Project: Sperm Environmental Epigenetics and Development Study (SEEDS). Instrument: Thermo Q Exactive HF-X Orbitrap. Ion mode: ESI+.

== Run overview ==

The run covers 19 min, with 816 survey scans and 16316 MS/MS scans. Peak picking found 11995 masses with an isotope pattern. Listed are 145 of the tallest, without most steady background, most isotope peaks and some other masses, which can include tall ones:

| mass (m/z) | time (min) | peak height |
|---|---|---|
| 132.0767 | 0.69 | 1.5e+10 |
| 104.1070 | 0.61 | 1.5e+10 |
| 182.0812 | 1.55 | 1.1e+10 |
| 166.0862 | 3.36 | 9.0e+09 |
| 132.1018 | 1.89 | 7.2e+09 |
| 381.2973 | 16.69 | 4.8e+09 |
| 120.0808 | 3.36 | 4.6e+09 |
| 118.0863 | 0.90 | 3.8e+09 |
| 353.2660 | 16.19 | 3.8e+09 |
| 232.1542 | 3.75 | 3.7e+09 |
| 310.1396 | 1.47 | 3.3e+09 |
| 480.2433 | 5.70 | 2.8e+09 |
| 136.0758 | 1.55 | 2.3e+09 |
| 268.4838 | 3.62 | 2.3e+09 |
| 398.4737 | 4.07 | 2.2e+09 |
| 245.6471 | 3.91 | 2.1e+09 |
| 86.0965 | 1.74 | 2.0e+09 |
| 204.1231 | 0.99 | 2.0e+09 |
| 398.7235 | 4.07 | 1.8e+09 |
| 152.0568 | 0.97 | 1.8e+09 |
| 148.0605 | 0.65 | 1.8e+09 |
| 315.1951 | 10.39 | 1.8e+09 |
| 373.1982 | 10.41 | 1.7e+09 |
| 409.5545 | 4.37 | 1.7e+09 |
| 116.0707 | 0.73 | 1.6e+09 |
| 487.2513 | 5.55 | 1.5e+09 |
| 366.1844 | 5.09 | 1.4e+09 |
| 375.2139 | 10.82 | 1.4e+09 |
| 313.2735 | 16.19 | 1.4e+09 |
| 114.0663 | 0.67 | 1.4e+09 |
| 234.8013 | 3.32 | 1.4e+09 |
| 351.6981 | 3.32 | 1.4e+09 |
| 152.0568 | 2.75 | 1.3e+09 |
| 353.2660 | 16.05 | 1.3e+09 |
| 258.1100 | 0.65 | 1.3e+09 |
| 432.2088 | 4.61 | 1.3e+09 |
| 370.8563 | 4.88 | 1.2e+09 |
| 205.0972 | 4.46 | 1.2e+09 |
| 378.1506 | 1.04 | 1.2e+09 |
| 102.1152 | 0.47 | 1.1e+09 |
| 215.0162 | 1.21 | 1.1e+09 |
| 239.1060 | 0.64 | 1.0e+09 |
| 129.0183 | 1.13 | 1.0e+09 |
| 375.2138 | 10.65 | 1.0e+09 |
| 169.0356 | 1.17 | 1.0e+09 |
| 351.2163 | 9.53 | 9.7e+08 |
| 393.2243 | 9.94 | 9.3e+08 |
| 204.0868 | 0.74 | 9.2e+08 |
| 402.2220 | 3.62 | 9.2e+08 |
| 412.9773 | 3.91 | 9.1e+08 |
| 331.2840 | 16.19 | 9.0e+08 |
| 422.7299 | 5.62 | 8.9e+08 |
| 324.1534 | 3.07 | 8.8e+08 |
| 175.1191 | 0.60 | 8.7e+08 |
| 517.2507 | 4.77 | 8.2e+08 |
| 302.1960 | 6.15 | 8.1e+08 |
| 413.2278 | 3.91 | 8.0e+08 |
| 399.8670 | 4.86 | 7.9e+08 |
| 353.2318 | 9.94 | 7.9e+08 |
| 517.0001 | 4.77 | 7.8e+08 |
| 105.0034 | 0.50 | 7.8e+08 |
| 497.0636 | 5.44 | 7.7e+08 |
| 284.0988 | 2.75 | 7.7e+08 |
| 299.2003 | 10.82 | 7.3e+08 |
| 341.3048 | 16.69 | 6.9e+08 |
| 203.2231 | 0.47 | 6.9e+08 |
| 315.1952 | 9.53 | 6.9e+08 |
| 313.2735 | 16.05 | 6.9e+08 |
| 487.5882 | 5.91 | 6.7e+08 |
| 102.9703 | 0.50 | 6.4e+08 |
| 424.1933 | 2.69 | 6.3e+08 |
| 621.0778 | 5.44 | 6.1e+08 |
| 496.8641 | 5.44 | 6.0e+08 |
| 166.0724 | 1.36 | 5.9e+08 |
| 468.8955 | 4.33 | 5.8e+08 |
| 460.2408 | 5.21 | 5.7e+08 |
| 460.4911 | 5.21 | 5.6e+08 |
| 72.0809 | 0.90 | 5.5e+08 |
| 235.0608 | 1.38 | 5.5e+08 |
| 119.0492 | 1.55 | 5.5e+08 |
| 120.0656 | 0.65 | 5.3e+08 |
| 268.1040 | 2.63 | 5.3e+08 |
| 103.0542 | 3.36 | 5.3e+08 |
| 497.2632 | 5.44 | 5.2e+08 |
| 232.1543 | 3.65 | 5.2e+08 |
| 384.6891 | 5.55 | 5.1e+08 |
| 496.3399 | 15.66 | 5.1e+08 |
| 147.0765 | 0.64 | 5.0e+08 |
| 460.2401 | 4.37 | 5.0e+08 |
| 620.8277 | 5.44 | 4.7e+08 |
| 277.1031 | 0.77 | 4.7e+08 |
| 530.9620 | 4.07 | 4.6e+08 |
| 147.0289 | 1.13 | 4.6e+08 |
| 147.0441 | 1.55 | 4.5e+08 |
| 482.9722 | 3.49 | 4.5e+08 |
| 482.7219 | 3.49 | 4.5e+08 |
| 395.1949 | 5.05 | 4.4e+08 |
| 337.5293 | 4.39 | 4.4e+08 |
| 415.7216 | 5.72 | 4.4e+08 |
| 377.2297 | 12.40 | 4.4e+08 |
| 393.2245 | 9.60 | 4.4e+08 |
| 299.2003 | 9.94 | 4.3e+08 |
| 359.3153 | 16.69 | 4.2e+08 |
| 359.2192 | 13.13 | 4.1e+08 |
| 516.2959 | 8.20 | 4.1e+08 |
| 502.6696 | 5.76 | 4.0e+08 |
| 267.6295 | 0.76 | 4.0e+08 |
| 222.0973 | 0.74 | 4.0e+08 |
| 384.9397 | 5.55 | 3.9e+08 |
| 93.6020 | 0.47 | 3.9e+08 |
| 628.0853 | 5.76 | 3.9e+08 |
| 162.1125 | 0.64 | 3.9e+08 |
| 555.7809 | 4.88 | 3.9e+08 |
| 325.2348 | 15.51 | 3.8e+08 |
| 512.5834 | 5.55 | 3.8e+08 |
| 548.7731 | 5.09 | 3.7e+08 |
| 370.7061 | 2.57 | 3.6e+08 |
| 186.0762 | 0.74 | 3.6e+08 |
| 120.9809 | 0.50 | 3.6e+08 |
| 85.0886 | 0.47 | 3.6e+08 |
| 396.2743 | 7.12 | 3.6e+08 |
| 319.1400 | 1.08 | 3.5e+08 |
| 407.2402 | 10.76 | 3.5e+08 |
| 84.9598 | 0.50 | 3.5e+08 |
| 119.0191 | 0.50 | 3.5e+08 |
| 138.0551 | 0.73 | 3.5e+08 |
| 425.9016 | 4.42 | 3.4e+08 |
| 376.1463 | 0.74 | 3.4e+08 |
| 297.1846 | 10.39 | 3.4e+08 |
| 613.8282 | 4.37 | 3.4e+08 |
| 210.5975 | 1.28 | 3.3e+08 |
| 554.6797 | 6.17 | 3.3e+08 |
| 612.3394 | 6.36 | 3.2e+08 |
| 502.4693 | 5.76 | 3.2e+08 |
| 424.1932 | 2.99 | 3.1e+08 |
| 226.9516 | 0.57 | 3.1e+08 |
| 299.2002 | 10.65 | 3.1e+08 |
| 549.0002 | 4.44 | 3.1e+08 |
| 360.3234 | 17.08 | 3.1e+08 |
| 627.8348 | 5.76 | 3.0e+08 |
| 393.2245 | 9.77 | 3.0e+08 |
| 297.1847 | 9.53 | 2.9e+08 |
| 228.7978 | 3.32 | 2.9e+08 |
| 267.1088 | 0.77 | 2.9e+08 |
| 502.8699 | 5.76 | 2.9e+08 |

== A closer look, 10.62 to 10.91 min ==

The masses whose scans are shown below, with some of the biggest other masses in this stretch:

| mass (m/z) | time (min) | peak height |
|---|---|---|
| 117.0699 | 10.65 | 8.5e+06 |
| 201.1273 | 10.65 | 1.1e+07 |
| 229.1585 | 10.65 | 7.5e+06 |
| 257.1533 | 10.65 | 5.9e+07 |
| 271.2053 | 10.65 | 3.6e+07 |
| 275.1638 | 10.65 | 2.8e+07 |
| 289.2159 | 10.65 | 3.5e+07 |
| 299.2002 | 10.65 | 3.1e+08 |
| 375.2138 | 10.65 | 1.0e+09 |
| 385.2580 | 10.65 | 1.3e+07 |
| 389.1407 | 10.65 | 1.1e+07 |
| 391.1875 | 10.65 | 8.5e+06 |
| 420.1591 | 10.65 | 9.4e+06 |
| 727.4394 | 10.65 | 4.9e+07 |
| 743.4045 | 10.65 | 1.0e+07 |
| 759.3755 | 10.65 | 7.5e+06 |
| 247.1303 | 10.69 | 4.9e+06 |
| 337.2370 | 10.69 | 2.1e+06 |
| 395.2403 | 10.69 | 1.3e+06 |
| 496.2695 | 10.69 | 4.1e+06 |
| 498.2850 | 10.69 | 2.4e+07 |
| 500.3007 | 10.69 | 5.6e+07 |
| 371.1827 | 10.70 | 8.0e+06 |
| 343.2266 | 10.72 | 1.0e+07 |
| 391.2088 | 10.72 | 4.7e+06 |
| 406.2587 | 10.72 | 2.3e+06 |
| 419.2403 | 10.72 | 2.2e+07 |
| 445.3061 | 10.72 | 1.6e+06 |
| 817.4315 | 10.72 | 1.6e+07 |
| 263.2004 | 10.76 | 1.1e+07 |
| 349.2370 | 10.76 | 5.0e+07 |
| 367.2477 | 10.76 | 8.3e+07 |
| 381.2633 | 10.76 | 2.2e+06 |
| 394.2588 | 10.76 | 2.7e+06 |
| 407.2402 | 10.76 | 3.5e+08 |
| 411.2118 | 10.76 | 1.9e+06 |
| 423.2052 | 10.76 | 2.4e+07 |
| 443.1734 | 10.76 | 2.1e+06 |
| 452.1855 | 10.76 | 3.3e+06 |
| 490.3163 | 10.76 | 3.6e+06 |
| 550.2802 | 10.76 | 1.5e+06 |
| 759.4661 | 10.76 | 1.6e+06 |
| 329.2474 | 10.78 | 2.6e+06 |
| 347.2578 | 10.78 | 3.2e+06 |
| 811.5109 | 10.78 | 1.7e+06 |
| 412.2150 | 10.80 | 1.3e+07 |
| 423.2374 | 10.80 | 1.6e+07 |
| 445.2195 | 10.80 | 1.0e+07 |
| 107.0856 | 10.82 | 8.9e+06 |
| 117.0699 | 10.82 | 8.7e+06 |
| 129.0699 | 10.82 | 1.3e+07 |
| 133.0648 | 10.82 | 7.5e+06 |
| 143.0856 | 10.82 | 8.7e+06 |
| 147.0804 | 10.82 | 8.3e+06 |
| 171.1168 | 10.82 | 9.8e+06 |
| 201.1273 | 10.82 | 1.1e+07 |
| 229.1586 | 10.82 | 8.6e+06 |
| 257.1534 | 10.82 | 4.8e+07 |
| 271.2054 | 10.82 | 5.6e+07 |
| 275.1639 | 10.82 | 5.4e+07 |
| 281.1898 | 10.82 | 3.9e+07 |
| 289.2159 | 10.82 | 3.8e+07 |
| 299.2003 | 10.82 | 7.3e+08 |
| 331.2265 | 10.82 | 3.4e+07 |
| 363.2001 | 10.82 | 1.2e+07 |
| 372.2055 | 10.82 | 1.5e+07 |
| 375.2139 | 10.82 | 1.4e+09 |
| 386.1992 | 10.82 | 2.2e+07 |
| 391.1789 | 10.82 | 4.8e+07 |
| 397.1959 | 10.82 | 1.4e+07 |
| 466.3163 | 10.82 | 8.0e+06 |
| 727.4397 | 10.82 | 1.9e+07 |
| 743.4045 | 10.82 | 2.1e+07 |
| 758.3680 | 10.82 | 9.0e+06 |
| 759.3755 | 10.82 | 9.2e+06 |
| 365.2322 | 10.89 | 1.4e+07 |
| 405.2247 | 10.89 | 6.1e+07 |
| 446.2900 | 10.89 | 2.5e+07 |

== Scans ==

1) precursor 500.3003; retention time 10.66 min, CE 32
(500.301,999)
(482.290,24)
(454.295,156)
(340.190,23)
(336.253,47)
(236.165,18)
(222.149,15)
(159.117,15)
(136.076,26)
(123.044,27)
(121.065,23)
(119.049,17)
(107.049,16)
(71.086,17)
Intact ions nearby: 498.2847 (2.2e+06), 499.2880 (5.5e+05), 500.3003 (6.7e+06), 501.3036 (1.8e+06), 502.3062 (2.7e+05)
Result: The ion is C29H42NO6+. Estimated probability 0.99. Class: Carboxylic acids and derivatives.

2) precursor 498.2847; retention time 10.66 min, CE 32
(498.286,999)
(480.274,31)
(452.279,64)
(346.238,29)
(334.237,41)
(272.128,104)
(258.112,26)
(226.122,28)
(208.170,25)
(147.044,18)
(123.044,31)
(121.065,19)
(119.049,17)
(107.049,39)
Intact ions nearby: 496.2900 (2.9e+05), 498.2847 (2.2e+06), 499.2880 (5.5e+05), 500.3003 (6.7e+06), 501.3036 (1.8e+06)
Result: Fragment formulas: 452.279 C28H38NO4+, 334.237 C20H32NO3+, 272.128 C16H18NO3+. The ion is C29H40NO6+. Estimated probability 0.98.

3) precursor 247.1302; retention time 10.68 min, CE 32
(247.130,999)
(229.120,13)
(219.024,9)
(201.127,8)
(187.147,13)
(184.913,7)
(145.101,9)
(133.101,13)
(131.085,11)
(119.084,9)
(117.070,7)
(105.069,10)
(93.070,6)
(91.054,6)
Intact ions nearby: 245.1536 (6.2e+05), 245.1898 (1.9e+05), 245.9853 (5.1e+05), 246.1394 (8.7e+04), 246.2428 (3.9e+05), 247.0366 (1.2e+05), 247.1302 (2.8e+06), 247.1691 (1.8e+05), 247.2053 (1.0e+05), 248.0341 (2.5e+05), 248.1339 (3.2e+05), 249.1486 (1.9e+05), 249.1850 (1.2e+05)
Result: Ion formula probably C13H20NaO3+. Estimated probability 0.76.

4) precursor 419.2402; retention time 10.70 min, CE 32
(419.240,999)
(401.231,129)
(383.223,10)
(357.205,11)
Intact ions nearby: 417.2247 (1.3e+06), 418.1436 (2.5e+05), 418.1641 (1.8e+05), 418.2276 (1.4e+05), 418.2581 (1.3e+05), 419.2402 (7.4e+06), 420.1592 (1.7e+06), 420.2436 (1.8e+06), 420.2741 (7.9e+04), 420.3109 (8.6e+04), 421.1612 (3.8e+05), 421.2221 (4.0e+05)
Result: Likely formula C22H36O6 ([M+Na]+, ion C22H36NaO6+). Estimated probability 0.97. Class: Fatty Acyls.
Possible structures for C22H36O6 [M+Na]+ (probability):
CCCCCC1(C=CC2C(O)CC(O)C2CC=CCCCC(=O)O)OCCO1 0.11
CC(O)CCC(C)(C)C(O)C=CC1C(O)CC(=O)C1CC=CCCCC(=O)O 0.06
16,16-dimethyl-6-keto Prostaglandin E1, CCCCC(C)(C)C(O)C=CC1C(O)CC(=O)C1CC(=O)CCCCC(=O)O 0.05
CCCCCC(O)C=CC1C(O)CC(=O)C1CC=CCCCC(=O)OCCO (in silico) 0.03
not listed 0.75

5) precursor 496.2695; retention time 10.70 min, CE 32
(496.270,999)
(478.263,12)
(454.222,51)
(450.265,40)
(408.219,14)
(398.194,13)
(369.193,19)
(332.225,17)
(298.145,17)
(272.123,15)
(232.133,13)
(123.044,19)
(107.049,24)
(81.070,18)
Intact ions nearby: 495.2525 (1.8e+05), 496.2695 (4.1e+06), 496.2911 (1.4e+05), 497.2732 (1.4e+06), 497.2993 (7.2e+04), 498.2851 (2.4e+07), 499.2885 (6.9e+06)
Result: Ion formula probably C29H38NO6+. Estimated probability 0.81.

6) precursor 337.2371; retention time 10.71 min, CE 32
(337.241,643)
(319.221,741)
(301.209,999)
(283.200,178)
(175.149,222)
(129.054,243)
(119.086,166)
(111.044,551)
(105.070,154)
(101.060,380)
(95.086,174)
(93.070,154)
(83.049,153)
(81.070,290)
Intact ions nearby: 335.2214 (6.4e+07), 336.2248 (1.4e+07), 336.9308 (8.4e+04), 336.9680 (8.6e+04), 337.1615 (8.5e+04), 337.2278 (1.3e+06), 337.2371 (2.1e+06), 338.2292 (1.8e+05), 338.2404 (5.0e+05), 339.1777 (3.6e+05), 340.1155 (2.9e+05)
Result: Small ions: 119.086 C9H11+, 111.044 C6H7O2+, 101.060 C5H9O2+, 95.086 C7H11+, 81.070 C6H9+.

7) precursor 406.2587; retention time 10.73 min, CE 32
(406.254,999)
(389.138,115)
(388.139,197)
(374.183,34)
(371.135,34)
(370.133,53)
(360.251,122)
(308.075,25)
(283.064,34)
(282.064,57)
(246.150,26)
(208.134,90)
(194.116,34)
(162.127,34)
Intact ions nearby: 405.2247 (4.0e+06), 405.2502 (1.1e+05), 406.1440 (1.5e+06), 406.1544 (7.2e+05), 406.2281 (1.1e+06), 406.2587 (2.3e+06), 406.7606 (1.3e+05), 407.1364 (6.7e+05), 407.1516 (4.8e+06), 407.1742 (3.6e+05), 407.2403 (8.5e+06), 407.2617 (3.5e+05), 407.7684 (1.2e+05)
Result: Small ions: 162.127 C11H16N+. The spectrum may be mixed.

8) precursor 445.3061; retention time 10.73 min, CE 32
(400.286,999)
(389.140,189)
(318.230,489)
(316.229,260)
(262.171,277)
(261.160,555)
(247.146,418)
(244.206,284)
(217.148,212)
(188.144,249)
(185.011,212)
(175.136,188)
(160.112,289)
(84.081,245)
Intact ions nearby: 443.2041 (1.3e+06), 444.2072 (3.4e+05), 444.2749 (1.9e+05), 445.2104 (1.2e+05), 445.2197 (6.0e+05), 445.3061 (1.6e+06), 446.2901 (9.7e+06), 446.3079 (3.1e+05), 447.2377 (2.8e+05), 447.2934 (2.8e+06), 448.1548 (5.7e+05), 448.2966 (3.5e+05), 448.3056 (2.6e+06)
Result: Ion formula probably C26H41N2O4+. This ion alone may not settle the call. Estimated probability 0.60.

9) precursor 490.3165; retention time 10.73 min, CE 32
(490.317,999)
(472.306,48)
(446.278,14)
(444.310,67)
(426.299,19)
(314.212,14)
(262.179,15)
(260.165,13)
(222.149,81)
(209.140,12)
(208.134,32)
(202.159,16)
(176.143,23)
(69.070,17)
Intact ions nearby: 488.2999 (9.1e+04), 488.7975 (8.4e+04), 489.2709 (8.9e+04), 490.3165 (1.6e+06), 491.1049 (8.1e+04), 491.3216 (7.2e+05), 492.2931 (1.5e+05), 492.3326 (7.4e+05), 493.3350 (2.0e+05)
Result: The ion is C28H44NO6+. Estimated probability 0.95.

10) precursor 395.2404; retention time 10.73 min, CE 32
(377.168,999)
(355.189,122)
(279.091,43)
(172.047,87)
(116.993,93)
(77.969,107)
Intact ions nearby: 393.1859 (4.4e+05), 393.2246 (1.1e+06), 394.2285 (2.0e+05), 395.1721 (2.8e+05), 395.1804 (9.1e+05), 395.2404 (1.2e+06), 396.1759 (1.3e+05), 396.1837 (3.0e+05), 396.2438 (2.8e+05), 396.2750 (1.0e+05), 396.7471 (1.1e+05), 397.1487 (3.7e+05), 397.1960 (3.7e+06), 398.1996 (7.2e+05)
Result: Ion formula probably C20H36NaO6+. This scan alone may not settle the call.

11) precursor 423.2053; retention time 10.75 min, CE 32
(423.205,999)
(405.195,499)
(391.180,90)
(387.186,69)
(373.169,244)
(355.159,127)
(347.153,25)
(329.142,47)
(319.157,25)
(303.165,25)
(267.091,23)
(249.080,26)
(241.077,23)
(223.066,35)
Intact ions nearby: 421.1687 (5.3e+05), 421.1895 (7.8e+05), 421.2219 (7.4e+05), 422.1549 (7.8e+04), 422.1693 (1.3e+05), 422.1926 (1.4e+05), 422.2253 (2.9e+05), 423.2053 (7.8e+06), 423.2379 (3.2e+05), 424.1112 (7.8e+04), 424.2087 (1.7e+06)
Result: Mass differences fit H2O to 405.195, CH4O to 391.180, 2 H2O to 387.186.

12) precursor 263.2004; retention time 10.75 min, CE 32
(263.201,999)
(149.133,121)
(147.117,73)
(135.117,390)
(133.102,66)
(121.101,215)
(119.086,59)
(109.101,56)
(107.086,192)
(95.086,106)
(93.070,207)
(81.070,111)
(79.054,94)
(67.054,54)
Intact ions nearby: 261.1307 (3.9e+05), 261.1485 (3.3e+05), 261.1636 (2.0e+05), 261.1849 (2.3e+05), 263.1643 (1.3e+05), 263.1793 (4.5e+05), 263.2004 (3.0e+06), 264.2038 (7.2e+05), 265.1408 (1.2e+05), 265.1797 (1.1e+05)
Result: Tentatively the lipid FA 17:3;O (C17H28O3, [M+H-H2O]+). Estimated probability 0.56.

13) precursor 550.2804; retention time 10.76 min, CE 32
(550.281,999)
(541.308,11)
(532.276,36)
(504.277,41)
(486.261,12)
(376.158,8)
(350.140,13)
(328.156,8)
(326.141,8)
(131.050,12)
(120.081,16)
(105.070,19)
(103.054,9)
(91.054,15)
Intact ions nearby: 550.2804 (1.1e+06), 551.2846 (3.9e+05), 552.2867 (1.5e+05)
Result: Peaks explained: 120.081 C8H10N+, 105.070 C8H9+, 91.054 C7H7+. Ion formula probably C32H40NO7+. Estimated probability 0.59.
Possible structures for C32H39NO7 [M+H]+ (probability):
SMTP-14, CC(C)=CCCC(C)=CCCC1(C)Oc2c(c(O)cc3c2CN(C(Cc2ccc(O)cc2)C(=O)O)C3=O)CC1O 0.15
CC1CCC2C(C)(C)C(O)C(O)CC2(C)C12Cc1c(O)cc3c(c1O2)CN(C(Cc1ccccc1)C(=O)O)C3=O 0.06
CC(C)=CCCC(C)=CCCC1(C)Oc2c(c(O)cc3c2CN(C(Cc2ccccc2O)C(=O)O)C3=O)CC1O 0.04
not listed 0.75

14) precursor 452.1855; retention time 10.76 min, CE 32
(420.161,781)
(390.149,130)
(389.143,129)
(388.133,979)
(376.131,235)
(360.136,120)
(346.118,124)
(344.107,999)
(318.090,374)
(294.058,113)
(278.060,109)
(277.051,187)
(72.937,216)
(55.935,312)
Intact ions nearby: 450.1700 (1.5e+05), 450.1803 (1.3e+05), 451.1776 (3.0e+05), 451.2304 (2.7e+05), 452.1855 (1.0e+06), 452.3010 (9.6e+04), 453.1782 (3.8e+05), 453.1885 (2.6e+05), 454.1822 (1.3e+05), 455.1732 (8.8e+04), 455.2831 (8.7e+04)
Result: Mass differences fit CH4O to 420.161.

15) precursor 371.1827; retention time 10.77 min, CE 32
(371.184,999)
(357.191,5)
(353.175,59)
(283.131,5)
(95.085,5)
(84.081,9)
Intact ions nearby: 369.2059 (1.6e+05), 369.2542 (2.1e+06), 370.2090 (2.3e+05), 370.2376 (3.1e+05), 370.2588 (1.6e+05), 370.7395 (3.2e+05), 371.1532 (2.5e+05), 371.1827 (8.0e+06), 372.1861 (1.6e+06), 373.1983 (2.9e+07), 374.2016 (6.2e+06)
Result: Small ions: 95.085 C7H11+, 84.081 C5H10N+.

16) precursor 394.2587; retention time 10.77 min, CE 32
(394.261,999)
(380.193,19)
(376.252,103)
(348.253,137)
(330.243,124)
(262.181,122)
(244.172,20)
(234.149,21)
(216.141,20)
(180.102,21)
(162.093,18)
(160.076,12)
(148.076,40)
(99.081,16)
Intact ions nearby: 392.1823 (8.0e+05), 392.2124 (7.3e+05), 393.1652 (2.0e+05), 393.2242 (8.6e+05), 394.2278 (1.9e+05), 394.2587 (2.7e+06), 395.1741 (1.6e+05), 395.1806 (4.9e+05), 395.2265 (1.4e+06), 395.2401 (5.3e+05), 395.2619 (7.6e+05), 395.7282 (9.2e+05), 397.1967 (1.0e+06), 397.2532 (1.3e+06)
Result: Likely formula C22H35NO5 ([M+H]+, ion C22H36NO5+). Estimated probability 0.91.

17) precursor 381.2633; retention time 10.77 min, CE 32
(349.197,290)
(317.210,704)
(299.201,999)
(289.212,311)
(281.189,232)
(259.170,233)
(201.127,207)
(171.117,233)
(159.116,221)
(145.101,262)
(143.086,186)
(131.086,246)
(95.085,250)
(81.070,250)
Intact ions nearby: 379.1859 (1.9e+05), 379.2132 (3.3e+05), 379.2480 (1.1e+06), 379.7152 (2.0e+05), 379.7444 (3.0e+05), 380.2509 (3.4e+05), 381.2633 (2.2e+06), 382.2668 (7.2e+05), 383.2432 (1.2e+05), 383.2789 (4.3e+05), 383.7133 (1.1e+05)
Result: The ion is C22H37O5+. Estimated probability 0.94.

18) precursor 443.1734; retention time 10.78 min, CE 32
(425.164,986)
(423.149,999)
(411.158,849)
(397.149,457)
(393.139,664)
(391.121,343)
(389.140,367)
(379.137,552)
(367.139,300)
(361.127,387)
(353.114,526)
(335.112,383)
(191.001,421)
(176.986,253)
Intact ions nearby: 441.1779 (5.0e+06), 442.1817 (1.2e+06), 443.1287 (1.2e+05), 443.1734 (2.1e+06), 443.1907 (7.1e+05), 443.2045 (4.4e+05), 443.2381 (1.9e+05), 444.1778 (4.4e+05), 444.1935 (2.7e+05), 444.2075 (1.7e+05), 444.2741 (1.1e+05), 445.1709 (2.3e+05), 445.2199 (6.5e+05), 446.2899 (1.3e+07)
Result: Mass differences fit H2O to 425.164.

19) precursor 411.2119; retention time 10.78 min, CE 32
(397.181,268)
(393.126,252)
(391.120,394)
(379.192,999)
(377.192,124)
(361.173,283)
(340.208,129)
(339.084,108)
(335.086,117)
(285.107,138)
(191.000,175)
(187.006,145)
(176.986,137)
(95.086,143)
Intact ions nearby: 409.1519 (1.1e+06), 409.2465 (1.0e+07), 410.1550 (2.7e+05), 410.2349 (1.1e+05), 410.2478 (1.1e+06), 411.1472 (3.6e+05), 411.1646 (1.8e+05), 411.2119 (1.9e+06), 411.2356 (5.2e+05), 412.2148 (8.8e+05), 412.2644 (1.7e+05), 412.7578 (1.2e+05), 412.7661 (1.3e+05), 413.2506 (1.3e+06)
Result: Small ions: 95.086 C7H11+.

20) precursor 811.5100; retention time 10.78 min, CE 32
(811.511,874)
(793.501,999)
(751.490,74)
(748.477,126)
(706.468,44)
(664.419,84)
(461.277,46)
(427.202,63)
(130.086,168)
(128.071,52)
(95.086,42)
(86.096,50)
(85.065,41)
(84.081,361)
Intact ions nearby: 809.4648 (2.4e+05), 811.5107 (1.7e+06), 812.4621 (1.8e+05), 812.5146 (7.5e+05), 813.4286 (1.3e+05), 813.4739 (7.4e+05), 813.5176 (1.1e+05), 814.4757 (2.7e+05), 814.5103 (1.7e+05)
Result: Mass differences fit H2O to 793.501. Small ions: 130.086 C6H12NO2+, 128.071 C6H10NO2+, 84.081 C5H10N+. Often a marker: 84.081 (lysine or pipecolate immonium); isomers are possible.

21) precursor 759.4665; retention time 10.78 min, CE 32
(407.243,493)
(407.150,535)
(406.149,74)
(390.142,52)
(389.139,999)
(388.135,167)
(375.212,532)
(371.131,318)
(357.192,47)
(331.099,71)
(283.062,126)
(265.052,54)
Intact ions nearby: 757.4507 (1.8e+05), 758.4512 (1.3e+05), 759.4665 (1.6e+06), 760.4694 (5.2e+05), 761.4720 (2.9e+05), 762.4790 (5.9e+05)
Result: Formula candidates: C37H68N4O10P+ 0.28.

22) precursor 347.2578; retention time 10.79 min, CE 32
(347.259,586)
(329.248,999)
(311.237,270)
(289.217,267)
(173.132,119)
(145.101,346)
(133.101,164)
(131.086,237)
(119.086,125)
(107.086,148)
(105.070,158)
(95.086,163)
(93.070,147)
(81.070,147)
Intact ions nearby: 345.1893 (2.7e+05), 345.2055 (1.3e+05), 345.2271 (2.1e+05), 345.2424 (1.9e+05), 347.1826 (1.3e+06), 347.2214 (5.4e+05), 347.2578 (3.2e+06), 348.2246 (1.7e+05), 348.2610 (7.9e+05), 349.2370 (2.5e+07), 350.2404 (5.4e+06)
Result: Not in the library, but it fragments like pregnenolone (CC(=O)C1CCC2C3CC=C4CC(O)CCC4(C)C3CCC12C) offset by +30.0106 = +CH2O. Formula C22H34O3, [M+H]+. Treat the relationship as a lead only.

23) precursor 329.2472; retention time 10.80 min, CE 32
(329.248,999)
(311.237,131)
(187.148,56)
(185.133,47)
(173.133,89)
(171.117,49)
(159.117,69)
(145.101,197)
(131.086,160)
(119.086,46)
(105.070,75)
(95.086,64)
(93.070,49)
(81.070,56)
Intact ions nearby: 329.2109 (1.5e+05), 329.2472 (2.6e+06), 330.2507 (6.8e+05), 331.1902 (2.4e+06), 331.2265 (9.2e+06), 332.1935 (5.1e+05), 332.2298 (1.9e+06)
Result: Elutes with scan 22, and together they fit one molecule, C22H34O3, as [M+H]+ there and [M+H-H2O]+ here. So this ion is probably C22H33O2+.

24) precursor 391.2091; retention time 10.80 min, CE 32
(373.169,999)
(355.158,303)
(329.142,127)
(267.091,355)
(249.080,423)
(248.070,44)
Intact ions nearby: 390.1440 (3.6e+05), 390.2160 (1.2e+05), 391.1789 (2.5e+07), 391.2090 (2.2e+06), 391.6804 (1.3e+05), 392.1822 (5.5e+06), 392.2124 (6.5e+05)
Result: Ion formula probably C20H32NaO6+. This scan alone may not settle the call. The spectrum may be mixed.

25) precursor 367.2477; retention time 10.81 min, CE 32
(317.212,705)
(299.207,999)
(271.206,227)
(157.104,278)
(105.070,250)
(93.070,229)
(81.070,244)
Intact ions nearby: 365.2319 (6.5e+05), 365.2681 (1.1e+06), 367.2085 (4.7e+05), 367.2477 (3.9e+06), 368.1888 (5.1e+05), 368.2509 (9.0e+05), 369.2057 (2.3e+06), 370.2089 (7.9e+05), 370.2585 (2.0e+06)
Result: Ion formula probably C21H35O5+. This ion alone may not settle the call. Estimated probability 0.82.

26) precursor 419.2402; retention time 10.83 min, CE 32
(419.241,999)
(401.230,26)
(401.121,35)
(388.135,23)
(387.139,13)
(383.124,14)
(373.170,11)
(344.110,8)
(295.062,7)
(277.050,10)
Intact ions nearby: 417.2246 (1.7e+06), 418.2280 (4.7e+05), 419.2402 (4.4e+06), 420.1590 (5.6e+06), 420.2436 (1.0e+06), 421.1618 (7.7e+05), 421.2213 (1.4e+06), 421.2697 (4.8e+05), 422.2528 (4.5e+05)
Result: Ion formula probably C22H36NaO6+. This scan alone may not settle the call.

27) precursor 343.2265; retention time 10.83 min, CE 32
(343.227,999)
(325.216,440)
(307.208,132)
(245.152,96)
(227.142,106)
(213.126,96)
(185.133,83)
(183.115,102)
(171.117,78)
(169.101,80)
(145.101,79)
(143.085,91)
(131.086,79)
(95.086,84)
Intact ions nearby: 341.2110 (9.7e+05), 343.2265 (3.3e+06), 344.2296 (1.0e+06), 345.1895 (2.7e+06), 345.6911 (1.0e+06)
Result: The ion is C22H31O3+. Estimated probability 1.00.
Possible structures (probability):
Iloprost, CC#CCC(C)C(O)C=CC1C(O)CC2CC(=CCCCC(=O)O)CC21 as [M+H-H2O]+ 0.27
C#CC1CC(=O)C(CCCCCCC(=O)O)C1C=CC(=O)CCCCC as [M+H-H2O]+ 0.07
CCC=CCC(O)C=CC1C(O)CC(=O)C1CC=CCCCCCC(=O)O as [M+H-2H2O]+ (in silico) 0.03
not listed 0.63

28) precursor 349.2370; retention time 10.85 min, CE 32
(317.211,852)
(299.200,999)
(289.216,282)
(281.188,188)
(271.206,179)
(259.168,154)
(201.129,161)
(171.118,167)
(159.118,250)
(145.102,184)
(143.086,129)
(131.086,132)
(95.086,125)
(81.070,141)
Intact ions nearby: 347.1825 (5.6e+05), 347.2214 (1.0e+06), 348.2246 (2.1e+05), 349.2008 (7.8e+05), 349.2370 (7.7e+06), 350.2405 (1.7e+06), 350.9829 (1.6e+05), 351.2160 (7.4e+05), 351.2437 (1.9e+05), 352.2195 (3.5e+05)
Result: Appears at about the same time as scan 25, and the two masses fit one molecule, C21H34O5, as [M+H]+ there and [M+H-H2O]+ here. That would make the ion C21H33O4+.

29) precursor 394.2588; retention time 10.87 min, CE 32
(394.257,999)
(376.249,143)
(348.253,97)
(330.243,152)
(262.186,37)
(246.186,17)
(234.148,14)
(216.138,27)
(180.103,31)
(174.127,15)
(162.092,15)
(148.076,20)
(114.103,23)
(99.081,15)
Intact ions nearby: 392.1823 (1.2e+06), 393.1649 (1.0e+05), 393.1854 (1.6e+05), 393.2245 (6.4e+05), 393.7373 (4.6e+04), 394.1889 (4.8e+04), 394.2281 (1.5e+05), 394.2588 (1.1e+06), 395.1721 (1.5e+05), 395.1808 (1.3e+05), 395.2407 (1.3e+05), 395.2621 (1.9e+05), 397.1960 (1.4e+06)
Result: Likely formula C22H35NO5 ([M+H]+, ion C22H36NO5+). Estimated probability 0.92.

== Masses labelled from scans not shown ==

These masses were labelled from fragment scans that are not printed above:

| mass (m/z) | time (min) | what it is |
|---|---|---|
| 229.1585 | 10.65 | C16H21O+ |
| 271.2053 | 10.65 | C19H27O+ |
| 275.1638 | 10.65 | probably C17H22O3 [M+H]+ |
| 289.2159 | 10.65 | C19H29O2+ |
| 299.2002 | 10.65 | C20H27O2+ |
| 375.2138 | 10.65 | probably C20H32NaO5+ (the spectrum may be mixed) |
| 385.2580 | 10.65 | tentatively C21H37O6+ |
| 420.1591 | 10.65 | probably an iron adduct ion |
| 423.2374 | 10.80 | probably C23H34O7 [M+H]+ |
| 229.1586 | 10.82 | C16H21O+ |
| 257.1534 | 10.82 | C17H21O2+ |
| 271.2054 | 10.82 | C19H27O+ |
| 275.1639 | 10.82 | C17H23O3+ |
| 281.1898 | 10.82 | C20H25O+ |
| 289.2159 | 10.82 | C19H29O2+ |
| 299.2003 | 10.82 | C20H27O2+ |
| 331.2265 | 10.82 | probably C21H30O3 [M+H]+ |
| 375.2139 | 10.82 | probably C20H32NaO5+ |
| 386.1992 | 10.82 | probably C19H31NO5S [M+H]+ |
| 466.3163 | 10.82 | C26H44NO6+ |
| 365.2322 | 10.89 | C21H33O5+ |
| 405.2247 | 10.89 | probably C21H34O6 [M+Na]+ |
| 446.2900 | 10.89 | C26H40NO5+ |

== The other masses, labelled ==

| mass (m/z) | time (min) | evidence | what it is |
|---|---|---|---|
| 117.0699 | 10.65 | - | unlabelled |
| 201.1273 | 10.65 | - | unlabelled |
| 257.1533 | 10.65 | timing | probably [M+H-H2O]+ of the molecule that gives 275.1638 (C17H22O3) |
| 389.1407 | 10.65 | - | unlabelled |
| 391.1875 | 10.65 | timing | probably [M+K]+ of the molecule that gives 375.2138 (C20H32O5) |
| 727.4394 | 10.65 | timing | probably [2M+Na]+ of the molecule that gives 375.2138 (C20H32O5) |
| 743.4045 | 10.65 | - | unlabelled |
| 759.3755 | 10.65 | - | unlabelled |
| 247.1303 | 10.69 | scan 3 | tentatively C13H20NaO3+ |
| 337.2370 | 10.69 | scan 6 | unlabelled |
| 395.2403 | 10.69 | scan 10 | tentatively C20H36NaO6+ |
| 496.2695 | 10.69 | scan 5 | tentatively C29H38NO6+ |
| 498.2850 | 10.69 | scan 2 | C29H40NO6+ |
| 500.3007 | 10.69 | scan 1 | C29H42NO6+ |
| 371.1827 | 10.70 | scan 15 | unlabelled |
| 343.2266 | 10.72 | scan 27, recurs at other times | C22H31O3+ (perhaps background, or a peak's tail) |
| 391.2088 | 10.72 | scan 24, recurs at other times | tentatively C20H32NaO6+ (the spectrum may be mixed) (perhaps background, or a peak's tail) |
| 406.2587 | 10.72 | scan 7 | unlabelled |
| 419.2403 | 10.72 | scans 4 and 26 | probably C22H36O6 [M+Na]+ |
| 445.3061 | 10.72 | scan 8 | tentatively C26H41N2O4+ |
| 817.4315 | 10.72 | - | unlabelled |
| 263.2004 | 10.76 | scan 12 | tentatively FA 17:3;O, C17H28O3 [M+H-H2O]+ |
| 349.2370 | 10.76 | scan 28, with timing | probably [M+H-H2O]+ of the molecule that gives 367.2477 (tentatively C21H34O5) |
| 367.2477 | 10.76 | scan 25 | tentatively C21H35O5+, which with 349.2370 and 411.2118 fits [M+H]+ of C21H34O5 |
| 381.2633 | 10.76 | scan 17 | C22H37O5+ |
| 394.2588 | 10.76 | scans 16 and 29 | probably C22H35NO5 [M+H]+ |
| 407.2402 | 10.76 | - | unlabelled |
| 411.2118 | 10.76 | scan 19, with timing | probably [M+2Na-H]+ of the molecule that gives 367.2477 (tentatively C21H34O5) |
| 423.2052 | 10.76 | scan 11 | unlabelled |
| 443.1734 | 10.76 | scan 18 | unlabelled |
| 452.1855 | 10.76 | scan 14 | unlabelled |
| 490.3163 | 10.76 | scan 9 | C28H44NO6+ |
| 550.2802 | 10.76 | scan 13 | tentatively C32H40NO7+ |
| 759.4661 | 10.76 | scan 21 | unlabelled |
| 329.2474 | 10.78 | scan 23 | C22H33O2+ |
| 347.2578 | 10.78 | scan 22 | probably C22H34O3 [M+H]+ |
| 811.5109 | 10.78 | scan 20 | unlabelled |
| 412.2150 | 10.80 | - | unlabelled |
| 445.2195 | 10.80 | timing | probably [M+Na]+ of the molecule that gives 423.2374 (C23H34O7) |
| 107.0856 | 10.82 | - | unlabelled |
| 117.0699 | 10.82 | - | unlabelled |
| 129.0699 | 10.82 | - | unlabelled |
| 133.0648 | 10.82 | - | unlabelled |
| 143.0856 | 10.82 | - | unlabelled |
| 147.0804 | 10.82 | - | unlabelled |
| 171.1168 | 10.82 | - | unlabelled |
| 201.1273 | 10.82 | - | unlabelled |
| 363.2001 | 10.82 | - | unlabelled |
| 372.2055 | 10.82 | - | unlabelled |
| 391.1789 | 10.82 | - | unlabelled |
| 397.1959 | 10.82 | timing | probably [M+2Na-H]+ of the molecule that gives 375.2139 (C20H32O5) |
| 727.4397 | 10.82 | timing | probably [2M+Na]+ of the molecule that gives 375.2139 (C20H32O5) |
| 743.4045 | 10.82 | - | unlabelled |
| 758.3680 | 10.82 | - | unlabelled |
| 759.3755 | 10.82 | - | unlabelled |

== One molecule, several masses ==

- At 10.65 min, 2 masses probably come from one molecule, C17H22O3: 275.1638 [M+H]+ and 257.1533 [M+H-H2O]+.
- At 10.65 min, 3 masses probably come from one molecule, C20H32O5: 375.2138 [M+Na]+, 391.1875 [M+K]+ and 727.4394 [2M+Na]+.
- At 10.76 min, 3 masses probably come from one molecule, C21H34O5: 367.2477 [M+H]+, 349.2370 [M+H-H2O]+ and 411.2118 [M+2Na-H]+.
- At 10.80 min, 2 masses probably come from one molecule, C23H34O7: 423.2374 [M+H]+ and 445.2195 [M+Na]+.
- At 10.82 min, 3 masses probably come from one molecule, C20H32O5: 375.2139 [M+Na]+, 397.1959 [M+2Na-H]+ and 727.4397 [2M+Na]+.